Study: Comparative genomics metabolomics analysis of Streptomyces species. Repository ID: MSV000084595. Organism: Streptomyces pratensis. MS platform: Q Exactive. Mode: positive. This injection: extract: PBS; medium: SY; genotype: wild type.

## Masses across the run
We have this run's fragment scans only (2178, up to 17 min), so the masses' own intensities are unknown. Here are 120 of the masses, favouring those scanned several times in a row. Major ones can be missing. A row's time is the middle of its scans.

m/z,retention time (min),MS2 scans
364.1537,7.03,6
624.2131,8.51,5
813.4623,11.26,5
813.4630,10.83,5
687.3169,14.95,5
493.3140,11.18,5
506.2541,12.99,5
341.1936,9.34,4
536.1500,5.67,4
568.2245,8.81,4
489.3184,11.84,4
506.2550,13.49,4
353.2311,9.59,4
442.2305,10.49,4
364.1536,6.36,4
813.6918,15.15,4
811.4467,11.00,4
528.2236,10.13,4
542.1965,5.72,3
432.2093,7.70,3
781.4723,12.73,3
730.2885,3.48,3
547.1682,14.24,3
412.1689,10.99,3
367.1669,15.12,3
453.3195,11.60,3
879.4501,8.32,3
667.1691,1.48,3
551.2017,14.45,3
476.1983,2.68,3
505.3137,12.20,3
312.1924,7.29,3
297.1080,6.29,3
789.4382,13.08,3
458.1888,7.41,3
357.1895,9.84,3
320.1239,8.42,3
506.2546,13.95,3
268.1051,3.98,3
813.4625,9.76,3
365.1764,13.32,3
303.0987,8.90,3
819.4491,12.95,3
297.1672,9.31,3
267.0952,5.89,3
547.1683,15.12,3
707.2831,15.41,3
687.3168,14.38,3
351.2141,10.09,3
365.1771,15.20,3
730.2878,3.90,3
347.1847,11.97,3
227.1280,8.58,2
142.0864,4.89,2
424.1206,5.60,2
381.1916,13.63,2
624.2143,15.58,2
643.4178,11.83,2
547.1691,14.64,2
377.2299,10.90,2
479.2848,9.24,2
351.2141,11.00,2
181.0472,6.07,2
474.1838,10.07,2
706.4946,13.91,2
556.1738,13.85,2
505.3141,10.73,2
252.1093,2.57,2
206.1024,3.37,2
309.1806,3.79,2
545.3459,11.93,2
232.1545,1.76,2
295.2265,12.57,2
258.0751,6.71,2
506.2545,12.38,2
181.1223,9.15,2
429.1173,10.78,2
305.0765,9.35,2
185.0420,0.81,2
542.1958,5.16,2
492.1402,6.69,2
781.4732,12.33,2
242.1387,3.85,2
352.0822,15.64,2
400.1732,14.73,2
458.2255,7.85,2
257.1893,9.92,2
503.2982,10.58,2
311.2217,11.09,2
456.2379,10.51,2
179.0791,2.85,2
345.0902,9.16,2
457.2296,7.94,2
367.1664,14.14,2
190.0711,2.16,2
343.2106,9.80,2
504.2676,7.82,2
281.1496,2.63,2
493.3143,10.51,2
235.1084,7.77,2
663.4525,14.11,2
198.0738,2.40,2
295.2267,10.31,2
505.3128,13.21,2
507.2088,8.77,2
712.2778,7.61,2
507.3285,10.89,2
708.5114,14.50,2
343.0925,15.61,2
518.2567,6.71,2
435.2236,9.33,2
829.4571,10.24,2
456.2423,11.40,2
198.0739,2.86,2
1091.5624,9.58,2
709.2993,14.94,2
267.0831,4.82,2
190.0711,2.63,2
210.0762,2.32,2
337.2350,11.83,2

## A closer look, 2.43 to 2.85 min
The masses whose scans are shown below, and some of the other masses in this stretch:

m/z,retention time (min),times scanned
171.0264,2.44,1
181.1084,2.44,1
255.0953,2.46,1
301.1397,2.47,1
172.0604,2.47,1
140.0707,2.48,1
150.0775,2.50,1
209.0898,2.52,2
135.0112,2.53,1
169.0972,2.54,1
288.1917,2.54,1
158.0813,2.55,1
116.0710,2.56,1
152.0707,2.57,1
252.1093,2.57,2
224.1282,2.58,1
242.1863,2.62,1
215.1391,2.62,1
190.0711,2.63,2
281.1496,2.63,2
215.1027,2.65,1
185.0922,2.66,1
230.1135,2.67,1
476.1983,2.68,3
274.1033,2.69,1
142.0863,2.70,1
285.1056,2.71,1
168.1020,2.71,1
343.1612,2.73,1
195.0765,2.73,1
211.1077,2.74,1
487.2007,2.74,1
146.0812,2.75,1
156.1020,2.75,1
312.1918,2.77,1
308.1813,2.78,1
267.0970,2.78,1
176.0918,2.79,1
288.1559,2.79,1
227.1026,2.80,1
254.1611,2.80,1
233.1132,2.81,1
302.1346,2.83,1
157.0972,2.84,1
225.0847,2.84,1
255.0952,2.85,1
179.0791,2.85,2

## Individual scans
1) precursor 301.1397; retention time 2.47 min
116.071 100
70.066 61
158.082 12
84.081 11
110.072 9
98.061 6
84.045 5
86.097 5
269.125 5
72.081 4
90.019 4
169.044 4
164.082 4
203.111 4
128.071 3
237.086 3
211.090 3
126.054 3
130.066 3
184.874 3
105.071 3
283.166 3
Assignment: C13H21N2O6+; most likely C13H20N2O6 as [M+H]+. No structure assigned.
Chance of each structure for C13H20N2O6 [M+H]+:
- CCC(C)C(NC(=O)C(=O)O)C(=O)N1CCCC1C(=O)O (in silico): 0.07
- CC(C)CC(NC(=O)C(=O)O)C(=O)N1CCCC1C(=O)O (in silico): 0.04
- something else: 0.89
Fragment ions:
- 158.082: C7H12NO3+ loss of C6H9NO3
- 116.071: C5H10NO2+ loss of C8H11NO4
- 98.061: C5H8NO+
- 90.019: C2H4NO3+
- 86.097: C5H12N+
- 84.081: C5H10N+
- 84.045: C4H6NO+
- 72.081: C4H10N+
- 70.066: C4H8N+

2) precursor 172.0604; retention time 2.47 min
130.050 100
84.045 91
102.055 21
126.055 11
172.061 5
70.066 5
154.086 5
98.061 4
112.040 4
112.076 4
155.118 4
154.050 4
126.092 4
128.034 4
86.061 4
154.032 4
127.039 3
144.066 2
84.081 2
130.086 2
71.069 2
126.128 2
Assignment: Tentatively N-acetyl-dl-glutamic acid, CC(=O)NC(CCC(=O)O)C(=O)O (C7H11NO5, [M+H-H2O]+).
Chance of each structure for C7H11NO5 [M+H-H2O]+:
- N-acetyl-dl-glutamic acid, CC(=O)NC(CCC(=O)O)C(=O)O: 0.56
- something else: 0.44
Fragment ions:
- 172.061: precursor
- 154.050: C7H8NO3+ loss of H2O
- 130.050: C5H8NO3+ loss of C2H2O
- 126.055: C6H8NO2+ loss of CH2O2
- 112.040: C5H6NO2+ loss of C2H4O2
- 102.055: C4H8NO2+ loss of C3H2O2
- 98.061: C5H8NO+ loss of C2H2O3
- 84.045: C4H6NO+ loss of C3H4O3
- 70.066: C4H8N+ loss of C3H2O4

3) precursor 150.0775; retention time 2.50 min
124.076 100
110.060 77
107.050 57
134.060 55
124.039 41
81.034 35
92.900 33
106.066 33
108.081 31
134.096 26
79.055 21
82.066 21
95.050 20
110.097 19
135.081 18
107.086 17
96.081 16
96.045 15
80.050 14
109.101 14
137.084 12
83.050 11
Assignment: Ion formula probably C6H8N5+. A better scan would help confirm this. Some main peaks are unassigned, so the spectrum may be mixed.

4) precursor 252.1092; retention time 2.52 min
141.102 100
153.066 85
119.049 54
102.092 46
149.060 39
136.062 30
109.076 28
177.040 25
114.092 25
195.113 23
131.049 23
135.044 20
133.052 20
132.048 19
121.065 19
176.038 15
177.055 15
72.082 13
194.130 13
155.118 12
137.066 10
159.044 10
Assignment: Ion formula probably C10H14N5O3+. The call may need more than this one scan.
Chance of each structure for C10H13N5O3 [M+H]+:
- Deoxyadenosine, Nc1ncnc2c1ncn2C1CC(O)C(CO)O1: 0.14
- 5'-deoxyadenosine, CC1OC(n2cnc3c(N)ncnc32)C(O)C1O: 0.07
- cordycepin, Nc1ncnc2c1ncn2C1OC(CO)CC1O: 0.06
- something else: 0.73
Fragment ions:
- 195.113: C8H13N5O+•
- 177.040: C7H5N4O2+ loss of C3H9NO
- 153.066: C7H9N2O2+ loss of C3H5N3O
- 141.102: C7H13N2O+ loss of C3HN3O2
- 136.062: C5H6N5+ loss of C5H8O3
- 133.052: C6H5N4+ loss of C4H9NO3
- 114.092: C6H12NO+ loss of C4H2N4O2
- 109.076: C6H9N2+ loss of C4H5N3O3
- 72.082: C4H10N+ loss of C6H4N4O3

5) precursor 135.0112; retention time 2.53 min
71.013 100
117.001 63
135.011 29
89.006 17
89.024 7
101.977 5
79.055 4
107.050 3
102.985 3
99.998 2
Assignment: C4H7O3S+; most likely C4H6O3S as [M+H]+. No structure assigned.
Fragment ions:
- 135.011: precursor
- 117.001: C4H5O2S+ loss of H2O
- 89.024: C3H5O3+ loss of CH2S
- 89.006: C3H5OS+ loss of CH2O2
- 71.013: C3H3O2+ loss of CH4OS

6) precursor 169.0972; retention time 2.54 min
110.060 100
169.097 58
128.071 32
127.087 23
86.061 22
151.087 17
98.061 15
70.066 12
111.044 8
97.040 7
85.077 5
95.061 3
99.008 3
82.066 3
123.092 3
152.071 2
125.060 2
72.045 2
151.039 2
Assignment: The ion is C8H13N2O2+.
Fragment ions:
- 169.097: precursor
- 151.087: C8H11N2O+ loss of H2O
- 128.071: C6H10NO2+ loss of C2H3N
- 127.087: C6H11N2O+ loss of C2H2O
- 111.044: C6H7O2+ loss of C2H6N2
- 110.060: C6H8NO+ loss of C2H5NO
- 98.061: C5H8NO+ loss of C3H5NO
- 97.040: C4H5N2O+ loss of C4H8O
- 86.061: C4H8NO+ loss of C4H5NO
- 85.077: C4H9N2+ loss of C4H4O2
- 70.066: C4H8N+ loss of C4H5NO2

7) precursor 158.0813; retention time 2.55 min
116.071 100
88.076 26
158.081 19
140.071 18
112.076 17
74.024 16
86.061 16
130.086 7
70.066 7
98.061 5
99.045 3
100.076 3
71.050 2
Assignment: C7H12NO3+; most likely C7H11NO3 as [M+H]+. No structure assigned.
Fragment ions:
- 158.081: precursor
- 140.071: C7H10NO2+ loss of H2O
- 130.086: C6H12NO2+ loss of CO
- 116.071: C5H10NO2+ loss of C2H2O
- 112.076: C6H10NO+ loss of CH2O2
- 98.061: C5H8NO+ loss of C2H4O2
- 88.076: C4H10NO+ loss of C3H2O2
- 86.061: C4H8NO+ loss of C3H4O2
- 74.024: C2H4NO2+ loss of C5H8O
- 70.066: C4H8N+ loss of C3H4O3

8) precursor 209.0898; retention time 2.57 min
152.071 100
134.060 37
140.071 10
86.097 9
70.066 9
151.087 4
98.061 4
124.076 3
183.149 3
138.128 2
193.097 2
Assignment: C8H14N2NaO3+; most likely C8H14N2O3 as [M+Na]+. No structure assigned. A better scan would help confirm this.
Chance of each structure for C8H14N2O3 [M+Na]+:
- 1-(3-amino-3-oxopropyl)pyrrolidine-2-carboxylic acid, NC(=O)CCN1CCCC1C(=O)O: 0.36
- 4-[(4-amino-4-oxobutan-2-yl)amino]but-2-enoic acid, CC(CC(N)=O)NCC=CC(=O)O: 0.04
- something else: 0.60
Fragment ions:
- 152.071: C8H10NO2+
- 151.087: C8H11N2O+
- 140.071: C7H10NO2+ loss of CH4NNaO
- 134.060: C8H8NO+
- 86.097: C5H12N+ loss of C3H2NNaO3
- 70.066: C4H8N+ loss of C4H6NNaO3

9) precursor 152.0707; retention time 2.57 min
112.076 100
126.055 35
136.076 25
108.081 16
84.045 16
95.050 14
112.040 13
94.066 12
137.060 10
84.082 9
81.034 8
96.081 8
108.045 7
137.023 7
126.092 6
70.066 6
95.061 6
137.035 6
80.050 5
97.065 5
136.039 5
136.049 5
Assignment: The ion is C8H10NO2+.
Fragment ions:
- 136.039: C7H6NO2+ loss of CH4
- 126.055: C6H8NO2+ loss of C2H2
- 112.040: C5H6NO2+ loss of C3H4
- 108.081: C7H10N+ loss of CO2
- 108.045: C6H6NO+ loss of C2H4O
- 97.065: C6H9O+ loss of C2HNO
- 96.081: C6H10N+ loss of C2O2
- 95.050: C6H7O+ loss of C2H3NO
- 94.066: C6H8N+ loss of C2H2O2
- 84.045: C4H6NO+ loss of C4H4O
- 81.034: C5H5O+ loss of C3H5NO
- 80.050: C5H6N+ loss of C3H4O2
- 70.066: C4H8N+ loss of C4H2O2

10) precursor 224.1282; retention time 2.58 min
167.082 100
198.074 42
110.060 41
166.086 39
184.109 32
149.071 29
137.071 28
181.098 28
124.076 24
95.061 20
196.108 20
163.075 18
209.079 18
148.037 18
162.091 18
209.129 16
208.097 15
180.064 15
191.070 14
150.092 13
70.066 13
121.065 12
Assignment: Ion formula probably C12H18NO3+. Some main peaks are unassigned, so the spectrum may be mixed.

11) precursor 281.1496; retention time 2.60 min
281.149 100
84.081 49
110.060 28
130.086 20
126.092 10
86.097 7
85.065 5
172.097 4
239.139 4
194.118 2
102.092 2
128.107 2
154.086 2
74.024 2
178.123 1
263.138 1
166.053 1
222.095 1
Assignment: C14H21N2O4+; most likely C14H20N2O4 as [M+H]+. No structure assigned.
Chance of each structure for C14H20N2O4 [M+H]+:
- CC(=O)NC(CCCCNc1ccc(O)cc1)C(=O)O (in silico): 0.11
- something else: 0.89
Fragment ions:
- 281.149: precursor
- 239.139: C12H19N2O3+ loss of C2H2O
- 194.118: C11H16NO2+ loss of C3H5NO2
- 172.097: C8H14NO3+ loss of C6H7NO
- 130.086: C6H12NO2+ loss of C8H9NO2
- 126.092: C7H12NO+ loss of C7H9NO3
- 110.060: C6H8NO+ loss of C8H13NO3
- 102.092: C5H12NO+ loss of C9H9NO3
- 86.097: C5H12N+ loss of C9H9NO4
- 85.065: C5H9O+ loss of C9H12N2O3
- 84.081: C5H10N+ loss of C9H11NO4

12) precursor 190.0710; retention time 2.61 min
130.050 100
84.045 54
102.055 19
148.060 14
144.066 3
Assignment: Level 2: N-acetyl-dl-glutamic acid | C7H11NO5 | [M+H]+ | CC(=O)NC(CCC(=O)O)C(=O)O.
Fragment ions:
- 148.060: C5H10NO4+ loss of C2H2O
- 144.066: C6H10NO3+ loss of CH2O2
- 130.050: C5H8NO3+ from *CC(NC(C)=O)C(=O)O
- 102.055: C4H8NO2+ loss of C3H4O3
- 84.045: C4H6NO+ loss of C3H6O4

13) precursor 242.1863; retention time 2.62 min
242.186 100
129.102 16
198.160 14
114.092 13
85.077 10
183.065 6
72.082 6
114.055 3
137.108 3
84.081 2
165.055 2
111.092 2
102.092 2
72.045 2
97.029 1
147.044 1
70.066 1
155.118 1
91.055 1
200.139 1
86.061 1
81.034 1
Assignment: By mass alone: 155.118 C8H15N2O+, 137.108 C8H13N2+, 129.102 C6H13N2O+, 114.092 C6H12NO+, 114.055 C5H8NO2+, 111.092 C6H11N2+, 102.092 C5H12NO+, 97.029 C5H5O2+, 86.061 C4H8NO+, 85.077 C4H9N2+, 84.081 C5H10N+, 81.034 C5H5O+, 72.045 C3H6NO+, 70.066 C4H8N+. Ranked ion formulas (unconfirmed): C12H24N3O2+ 0.45.

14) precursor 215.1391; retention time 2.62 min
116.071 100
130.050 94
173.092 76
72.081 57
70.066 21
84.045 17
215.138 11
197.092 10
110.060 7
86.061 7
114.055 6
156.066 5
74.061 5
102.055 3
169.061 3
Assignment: C10H19N2O3+; most likely C10H18N2O3 as [M+H]+. No structure assigned.
Fragment ions:
- 215.138: precursor
- 173.092: C7H13N2O3+ loss of C3H6
- 156.066: C7H10NO3+ loss of C3H9N
- 130.050: C5H8NO3+ loss of C5H11N
- 116.071: C5H10NO2+ loss of C5H9NO
- 114.055: C5H8NO2+ loss of C5H11NO
- 110.060: C6H8NO+ loss of C4H11NO2
- 86.061: C4H8NO+ loss of C6H11NO2
- 84.045: C4H6NO+ loss of C6H13NO2
- 74.061: C3H8NO+ loss of C7H11NO2
- 72.081: C4H10N+ loss of C6H9NO3
- 70.066: C4H8N+ loss of C6H11NO3

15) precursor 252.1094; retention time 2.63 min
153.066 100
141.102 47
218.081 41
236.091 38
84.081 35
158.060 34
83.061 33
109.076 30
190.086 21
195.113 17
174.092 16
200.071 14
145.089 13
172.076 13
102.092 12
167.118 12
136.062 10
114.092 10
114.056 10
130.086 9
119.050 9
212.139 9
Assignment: Ion formula probably C10H14N5O3+. The call may need more than this one scan.
Chance of each structure for C10H13N5O3 [M+H]+:
- Deoxyadenosine, Nc1ncnc2c1ncn2C1CC(O)C(CO)O1: 0.12
- 5'-deoxyadenosine, CC1OC(n2cnc3c(N)ncnc32)C(O)C1O: 0.06
- cordycepin, Nc1ncnc2c1ncn2C1OC(CO)CC1O: 0.05
- something else: 0.77
Fragment ions:
- 236.091: C10H12N4O3+•
- 190.086: C9H10N4O+•
- 153.066: C7H9N2O2+ loss of C3H5N3O
- 141.102: C7H13N2O+ loss of C3HN3O2
- 136.062: C5H6N5+ loss of C5H8O3
- 130.086: C6H12NO2+ loss of C4H2N4O
- 114.092: C6H12NO+ loss of C4H2N4O2
- 114.056: C5H8NO2+ loss of C5H6N4O
- 109.076: C6H9N2+ loss of C4H5N3O3
- 84.081: C5H10N+ loss of C5H4N4O3
- 83.061: C4H7N2+ loss of C6H7N3O3

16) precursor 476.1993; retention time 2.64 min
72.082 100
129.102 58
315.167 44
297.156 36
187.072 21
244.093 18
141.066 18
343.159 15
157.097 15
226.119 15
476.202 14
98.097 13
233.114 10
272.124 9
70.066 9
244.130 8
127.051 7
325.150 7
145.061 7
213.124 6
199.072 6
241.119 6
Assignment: C18H30N5O10+; most likely C18H29N5O10 as [M+H]+. No structure assigned.
Fragment ions:
- 476.202: precursor
- 272.124: C11H18N3O5+
- 244.130: C10H18N3O4+
- 244.093: C9H14N3O5+
- 241.119: C11H17N2O4+
- 233.114: C9H17N2O5+
- 226.119: C10H16N3O3+
- 213.124: C10H17N2O3+
- 199.072: C8H11N2O4+
- 187.072: C7H11N2O4+
- 157.097: C7H13N2O2+
- 145.061: C5H9N2O3+
- 141.066: C6H9N2O2+
- 129.102: C6H13N2O+
- 127.051: C5H7N2O2+
- 98.097: C6H12N+
- 72.082: C4H10N+
- 70.066: C4H8N+

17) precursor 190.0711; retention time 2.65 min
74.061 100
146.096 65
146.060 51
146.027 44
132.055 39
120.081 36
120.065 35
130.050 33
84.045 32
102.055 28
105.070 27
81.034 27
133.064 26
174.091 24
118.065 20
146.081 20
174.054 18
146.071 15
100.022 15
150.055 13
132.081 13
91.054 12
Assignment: C7H12NO5+; most likely C7H11NO5 as [M+H]+. No structure assigned. Some main peaks are unassigned, so the spectrum may be mixed.

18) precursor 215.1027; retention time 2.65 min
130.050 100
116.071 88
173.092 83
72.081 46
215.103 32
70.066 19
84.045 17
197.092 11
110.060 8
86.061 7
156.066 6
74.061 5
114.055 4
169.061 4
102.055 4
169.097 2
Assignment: The ion is C9H15N2O4+.
Fragment ions:
- 215.103: precursor
- 197.092: C9H13N2O3+ loss of H2O
- 173.092: C7H13N2O3+ loss of C2H2O
- 169.061: C7H9N2O3+ loss of C2H6O
- 156.066: C7H10NO3+ loss of C2H5NO
- 130.050: C5H8NO3+ loss of C4H7NO
- 116.071: C5H10NO2+ loss of C4H5NO2
- 114.055: C5H8NO2+ loss of C4H7NO2
- 110.060: C6H8NO+ loss of C3H7NO3
- 86.061: C4H8NO+ loss of C5H7NO3
- 84.045: C4H6NO+ loss of C5H9NO3
- 74.061: C3H8NO+ loss of C6H7NO3
- 72.081: C4H10N+ loss of C5H5NO4
- 70.066: C4H8N+ loss of C5H7NO4

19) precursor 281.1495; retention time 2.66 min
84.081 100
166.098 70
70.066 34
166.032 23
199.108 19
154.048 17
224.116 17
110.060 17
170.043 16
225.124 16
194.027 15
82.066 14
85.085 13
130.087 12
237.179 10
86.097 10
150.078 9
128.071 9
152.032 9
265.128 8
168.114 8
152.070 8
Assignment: Ion formula probably C14H21N2O4+.
Fragment ions:
- 225.124: C11H17N2O3+ loss of C3H4O
- 224.116: C11H16N2O3+•
- 199.108: C9H15N2O3+ loss of C5H6O
- 152.070: C8H10NO2+ loss of C6H11NO2
- 130.087: C6H12NO2+ loss of C8H9NO2
- 128.071: C6H10NO2+ loss of C8H11NO2
- 110.060: C6H8NO+ loss of C8H13NO3
- 86.097: C5H12N+ loss of C9H9NO4
- 84.081: C5H10N+ loss of C9H11NO4
- 82.066: C5H8N+ loss of C9H13NO4
- 70.066: C4H8N+

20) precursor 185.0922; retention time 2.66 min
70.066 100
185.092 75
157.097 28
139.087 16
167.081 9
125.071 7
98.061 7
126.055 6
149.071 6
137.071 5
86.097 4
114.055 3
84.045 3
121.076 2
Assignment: The ion is C8H13N2O3+.
Chance of each structure for C8H12N2O3 [M+H]+:
- O=C1NC(CO)C(=O)N2CCCC12: 0.47
- something else: 0.53
Fragment ions:
- 185.092: precursor
- 167.081: C8H11N2O2+ loss of H2O
- 157.097: C7H13N2O2+ loss of CO
- 149.071: C8H9N2O+ loss of 2 H2O
- 139.087: C7H11N2O+ loss of CH2O2
- 137.071: C7H9N2O+ loss of CH4O2
- 126.055: C6H8NO2+ loss of C2H5NO
- 125.071: C6H9N2O+ loss of C2H4O2
- 98.061: C5H8NO+ loss of C3H5NO2
- 86.097: C5H12N+ loss of C3HNO3
- 70.066: C4H8N+ loss of C4H5NO3

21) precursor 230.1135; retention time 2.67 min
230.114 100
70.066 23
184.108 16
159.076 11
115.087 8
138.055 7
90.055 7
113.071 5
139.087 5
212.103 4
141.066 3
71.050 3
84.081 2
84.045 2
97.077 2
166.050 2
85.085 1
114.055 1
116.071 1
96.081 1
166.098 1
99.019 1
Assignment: The ion is C9H16N3O4+. Likely class: Carboxylic acids and derivatives.
Fragment ions:
- 230.114: precursor
- 212.103: C9H14N3O3+ loss of H2O
- 184.108: C8H14N3O2+ loss of CH2O2
- 166.098: C8H12N3O+ loss of CH2O2 + H2O
- 166.050: C8H8NO3+
- 159.076: C6H11N2O3+ loss of C3H5NO
- 141.066: C6H9N2O2+ loss of C3H7NO2
- 139.087: C7H11N2O+ loss of C2H5NO3
- 138.055: C7H8NO2+ loss of C2H8N2O2
- 116.071: C5H10NO2+ loss of C4H6N2O2
- 115.087: C5H11N2O+ loss of C4H5NO3
- 114.055: C5H8NO2+ loss of C4H8N2O2
- 113.071: C5H9N2O+ loss of C4H7NO3
- 99.019: C3H3N2O2+ loss of C6H13NO2
- 97.077: C5H9N2+ loss of C4H7NO4
- 96.081: C6H10N+ loss of C3H6N2O4
- 90.055: C3H8NO2+ loss of C6H8N2O2
- 84.081: C5H10N+ loss of C4H6N2O4
- 84.045: C4H6NO+ loss of C5H10N2O3
- 71.050: C4H7O+ loss of C5H9N3O3
- 70.066: C4H8N+ loss of C5H8N2O4

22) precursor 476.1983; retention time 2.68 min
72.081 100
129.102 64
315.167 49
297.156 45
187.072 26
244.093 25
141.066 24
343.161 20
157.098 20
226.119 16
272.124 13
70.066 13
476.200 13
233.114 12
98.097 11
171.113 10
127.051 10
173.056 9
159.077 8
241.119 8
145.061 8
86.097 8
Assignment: C18H30N5O10+; most likely C18H29N5O10 as [M+H]+. No structure assigned.
Fragment ions:
- 476.200: precursor
- 315.167: C13H23N4O5+ loss of C5H7NO5
- 272.124: C11H18N3O5+
- 244.093: C9H14N3O5+
- 241.119: C11H17N2O4+
- 233.114: C9H17N2O5+
- 226.119: C10H16N3O3+
- 187.072: C7H11N2O4+
- 173.056: C6H9N2O4+
- 171.113: C8H15N2O2+
- 159.077: C6H11N2O3+
- 157.098: C7H13N2O2+
- 145.061: C5H9N2O3+
- 141.066: C6H9N2O2+
- 129.102: C6H13N2O+
- 127.051: C5H7N2O2+
- 98.097: C6H12N+
- 86.097: C5H12N+
- 72.081: C4H10N+
- 70.066: C4H8N+

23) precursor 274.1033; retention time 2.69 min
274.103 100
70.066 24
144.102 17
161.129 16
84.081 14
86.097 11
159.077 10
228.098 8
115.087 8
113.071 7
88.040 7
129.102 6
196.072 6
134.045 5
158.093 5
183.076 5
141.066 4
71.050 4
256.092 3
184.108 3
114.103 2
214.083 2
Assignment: C10H16N3O6+; most likely C10H15N3O6 as [M+H]+. No structure assigned.
Fragment ions:
- 274.103: precursor
- 256.092: C10H14N3O5+ loss of H2O
- 228.098: C9H14N3O4+ loss of CH2O2
- 214.083: C8H12N3O4+ loss of C2H4O2
- 196.072: C8H10N3O3+ loss of C2H6O3
- 184.108: C8H14N3O2+ loss of C2H2O4
- 183.076: C8H11N2O3+ loss of C2H5NO3
- 159.077: C6H11N2O3+ loss of C4H5NO3
- 158.093: C6H12N3O2+ loss of C4H4O4
- 144.102: C7H14NO2+ loss of C3H2N2O4
- 141.066: C6H9N2O2+ loss of C4H7NO4
- 134.045: C4H8NO4+ loss of C6H8N2O2
- 129.102: C6H13N2O+ loss of C4H3NO5
- 115.087: C5H11N2O+ loss of C5H5NO5
- 114.103: C5H12N3+ loss of C5H4O6
- 113.071: C5H9N2O+ loss of C5H7NO5
- 88.040: C3H6NO2+ loss of C7H10N2O4
- 86.097: C5H12N+ loss of C5H4N2O6
- 84.081: C5H10N+ loss of C5H6N2O6
- 71.050: C4H7O+
- 70.066: C4H8N+

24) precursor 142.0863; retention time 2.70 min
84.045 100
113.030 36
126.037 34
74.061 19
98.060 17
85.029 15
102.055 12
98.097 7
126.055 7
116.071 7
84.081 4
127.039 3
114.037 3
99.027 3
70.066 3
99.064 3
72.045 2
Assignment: The ion is C7H12NO2+.
Fragment ions:
- 126.055: C6H8NO2+ loss of CH4
- 116.071: C5H10NO2+ loss of C2H2
- 102.055: C4H8NO2+ loss of C3H4
- 98.097: C6H12N+ loss of CO2
- 98.060: C5H8NO+ loss of C2H4O
- 85.029: C4H5O2+ loss of C3H7N
- 84.045: C4H6NO+ loss of C3H6O
- 74.061: C3H8NO+ loss of C4H4O

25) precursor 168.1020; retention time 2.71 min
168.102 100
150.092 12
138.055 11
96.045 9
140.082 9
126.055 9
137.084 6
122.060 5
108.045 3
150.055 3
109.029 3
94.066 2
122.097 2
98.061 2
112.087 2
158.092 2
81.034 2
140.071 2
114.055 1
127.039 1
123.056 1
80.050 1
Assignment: The ion is C9H14NO2+.
Fragment ions:
- 168.102: precursor
- 150.092: C9H12NO+ loss of H2O
- 140.071: C7H10NO2+ loss of C2H4
- 138.055: C7H8NO2+ loss of C2H6
- 137.084: C8H11NO+•
- 126.055: C6H8NO2+ loss of C3H6
- 122.097: C8H12N+ loss of CH2O2
- 122.060: C7H8NO+ loss of C2H6O
- 114.055: C5H8NO2+ loss of C4H6
- 109.029: C6H5O2+ loss of C3H9N
- 108.045: C6H6NO+ loss of C3H8O
- 98.061: C5H8NO+ loss of C4H6O
- 96.045: C5H6NO+ loss of C4H8O
- 94.066: C6H8N+ loss of C3H6O2
- 81.034: C5H5O+ loss of C4H9NO
- 80.050: C5H6N+ loss of C4H8O2

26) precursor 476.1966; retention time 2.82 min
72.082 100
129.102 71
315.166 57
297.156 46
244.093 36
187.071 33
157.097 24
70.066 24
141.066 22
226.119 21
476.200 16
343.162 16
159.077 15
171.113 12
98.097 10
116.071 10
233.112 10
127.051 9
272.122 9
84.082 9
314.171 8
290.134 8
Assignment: C18H30N5O10+; most likely C18H29N5O10 as [M+H]+. No structure assigned.
Fragment ions:
- 476.200: precursor
- 343.162: C14H23N4O6+ loss of C4H7NO4
- 314.171: C14H24N3O5+ loss of C4H6N2O5
- 297.156: C13H21N4O4+ loss of C5H9NO6
- 244.093: C9H14N3O5+
- 226.119: C10H16N3O3+
- 187.071: C7H11N2O4+
- 171.113: C8H15N2O2+
- 159.077: C6H11N2O3+
- 157.097: C7H13N2O2+
- 141.066: C6H9N2O2+
- 129.102: C6H13N2O+
- 127.051: C5H7N2O2+
- 116.071: C5H10NO2+
- 98.097: C6H12N+
- 84.082: C5H10N+
- 72.082: C4H10N+
- 70.066: C4H8N+

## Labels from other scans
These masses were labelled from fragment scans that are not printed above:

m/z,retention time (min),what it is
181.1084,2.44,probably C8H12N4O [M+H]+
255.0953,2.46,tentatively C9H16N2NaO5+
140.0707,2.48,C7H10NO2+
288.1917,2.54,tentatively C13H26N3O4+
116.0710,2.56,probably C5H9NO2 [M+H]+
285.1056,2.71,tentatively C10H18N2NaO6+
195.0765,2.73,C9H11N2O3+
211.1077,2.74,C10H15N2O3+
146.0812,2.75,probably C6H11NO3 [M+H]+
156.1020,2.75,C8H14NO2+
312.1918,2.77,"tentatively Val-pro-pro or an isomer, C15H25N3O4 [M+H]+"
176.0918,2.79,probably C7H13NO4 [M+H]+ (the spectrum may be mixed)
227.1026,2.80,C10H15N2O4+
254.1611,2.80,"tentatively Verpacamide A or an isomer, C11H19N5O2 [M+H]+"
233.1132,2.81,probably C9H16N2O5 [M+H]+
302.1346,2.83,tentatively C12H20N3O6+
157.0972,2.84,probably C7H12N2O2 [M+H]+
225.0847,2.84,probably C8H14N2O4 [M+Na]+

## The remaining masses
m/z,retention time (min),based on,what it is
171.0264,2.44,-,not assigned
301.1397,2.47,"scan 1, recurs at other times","probably C13H20N2O6 [M+H]+ (perhaps background, or a peak's tail)"
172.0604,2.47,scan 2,"tentatively N-acetyl-dl-glutamic acid, C7H11NO5 [M+H-H2O]+"
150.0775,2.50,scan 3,tentatively C6H8N5+ (the spectrum may be mixed)
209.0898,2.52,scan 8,probably C8H14N2O3 [M+Na]+
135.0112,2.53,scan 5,probably C4H6O3S [M+H]+
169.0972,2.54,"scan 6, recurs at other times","C8H13N2O2+ (perhaps background, or a peak's tail)"
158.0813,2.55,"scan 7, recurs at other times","probably C7H11NO3 [M+H]+ (perhaps background, or a peak's tail)"
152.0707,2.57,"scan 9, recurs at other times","C8H10NO2+ (perhaps background, or a peak's tail)"
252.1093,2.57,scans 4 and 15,tentatively C10H14N5O3+
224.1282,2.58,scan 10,tentatively C12H18NO3+ (the spectrum may be mixed)
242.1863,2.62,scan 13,not assigned
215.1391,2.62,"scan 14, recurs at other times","probably C10H18N2O3 [M+H]+ (perhaps background, or a peak's tail)"
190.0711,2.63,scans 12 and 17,"putatively N-acetyl-dl-glutamic acid, C7H11NO5 [M+H]+"
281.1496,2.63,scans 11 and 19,probably C14H20N2O4 [M+H]+
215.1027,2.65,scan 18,C9H15N2O4+
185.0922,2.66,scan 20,C8H13N2O3+
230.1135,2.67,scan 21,C9H16N3O4+
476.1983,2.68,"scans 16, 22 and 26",probably C18H29N5O10 [M+H]+
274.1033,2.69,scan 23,probably C10H15N3O6 [M+H]+
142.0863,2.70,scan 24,C7H12NO2+
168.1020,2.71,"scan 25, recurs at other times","C9H14NO2+ (perhaps background, or a peak's tail)"
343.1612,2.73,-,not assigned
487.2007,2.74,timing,probably [2M+Na]+ of the molecule that gives 233.1132 (C9H16N2O5)
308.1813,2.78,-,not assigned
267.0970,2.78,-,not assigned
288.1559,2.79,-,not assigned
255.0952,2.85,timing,probably [M+Na]+ of the molecule that gives 233.1132 (C9H16N2O5)
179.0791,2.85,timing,probably [M+Na]+ of the molecule that gives 157.0972 (C7H12N2O2)

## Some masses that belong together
- At 2.81 min, 3 masses probably come from one molecule, C9H16N2O5: 233.1132 [M+H]+, 255.0952 [M+Na]+ and 487.2007 [2M+Na]+.
- At 2.84 min, 2 masses probably come from one molecule, C7H12N2O2: 157.0972 [M+H]+ and 179.0791 [M+Na]+.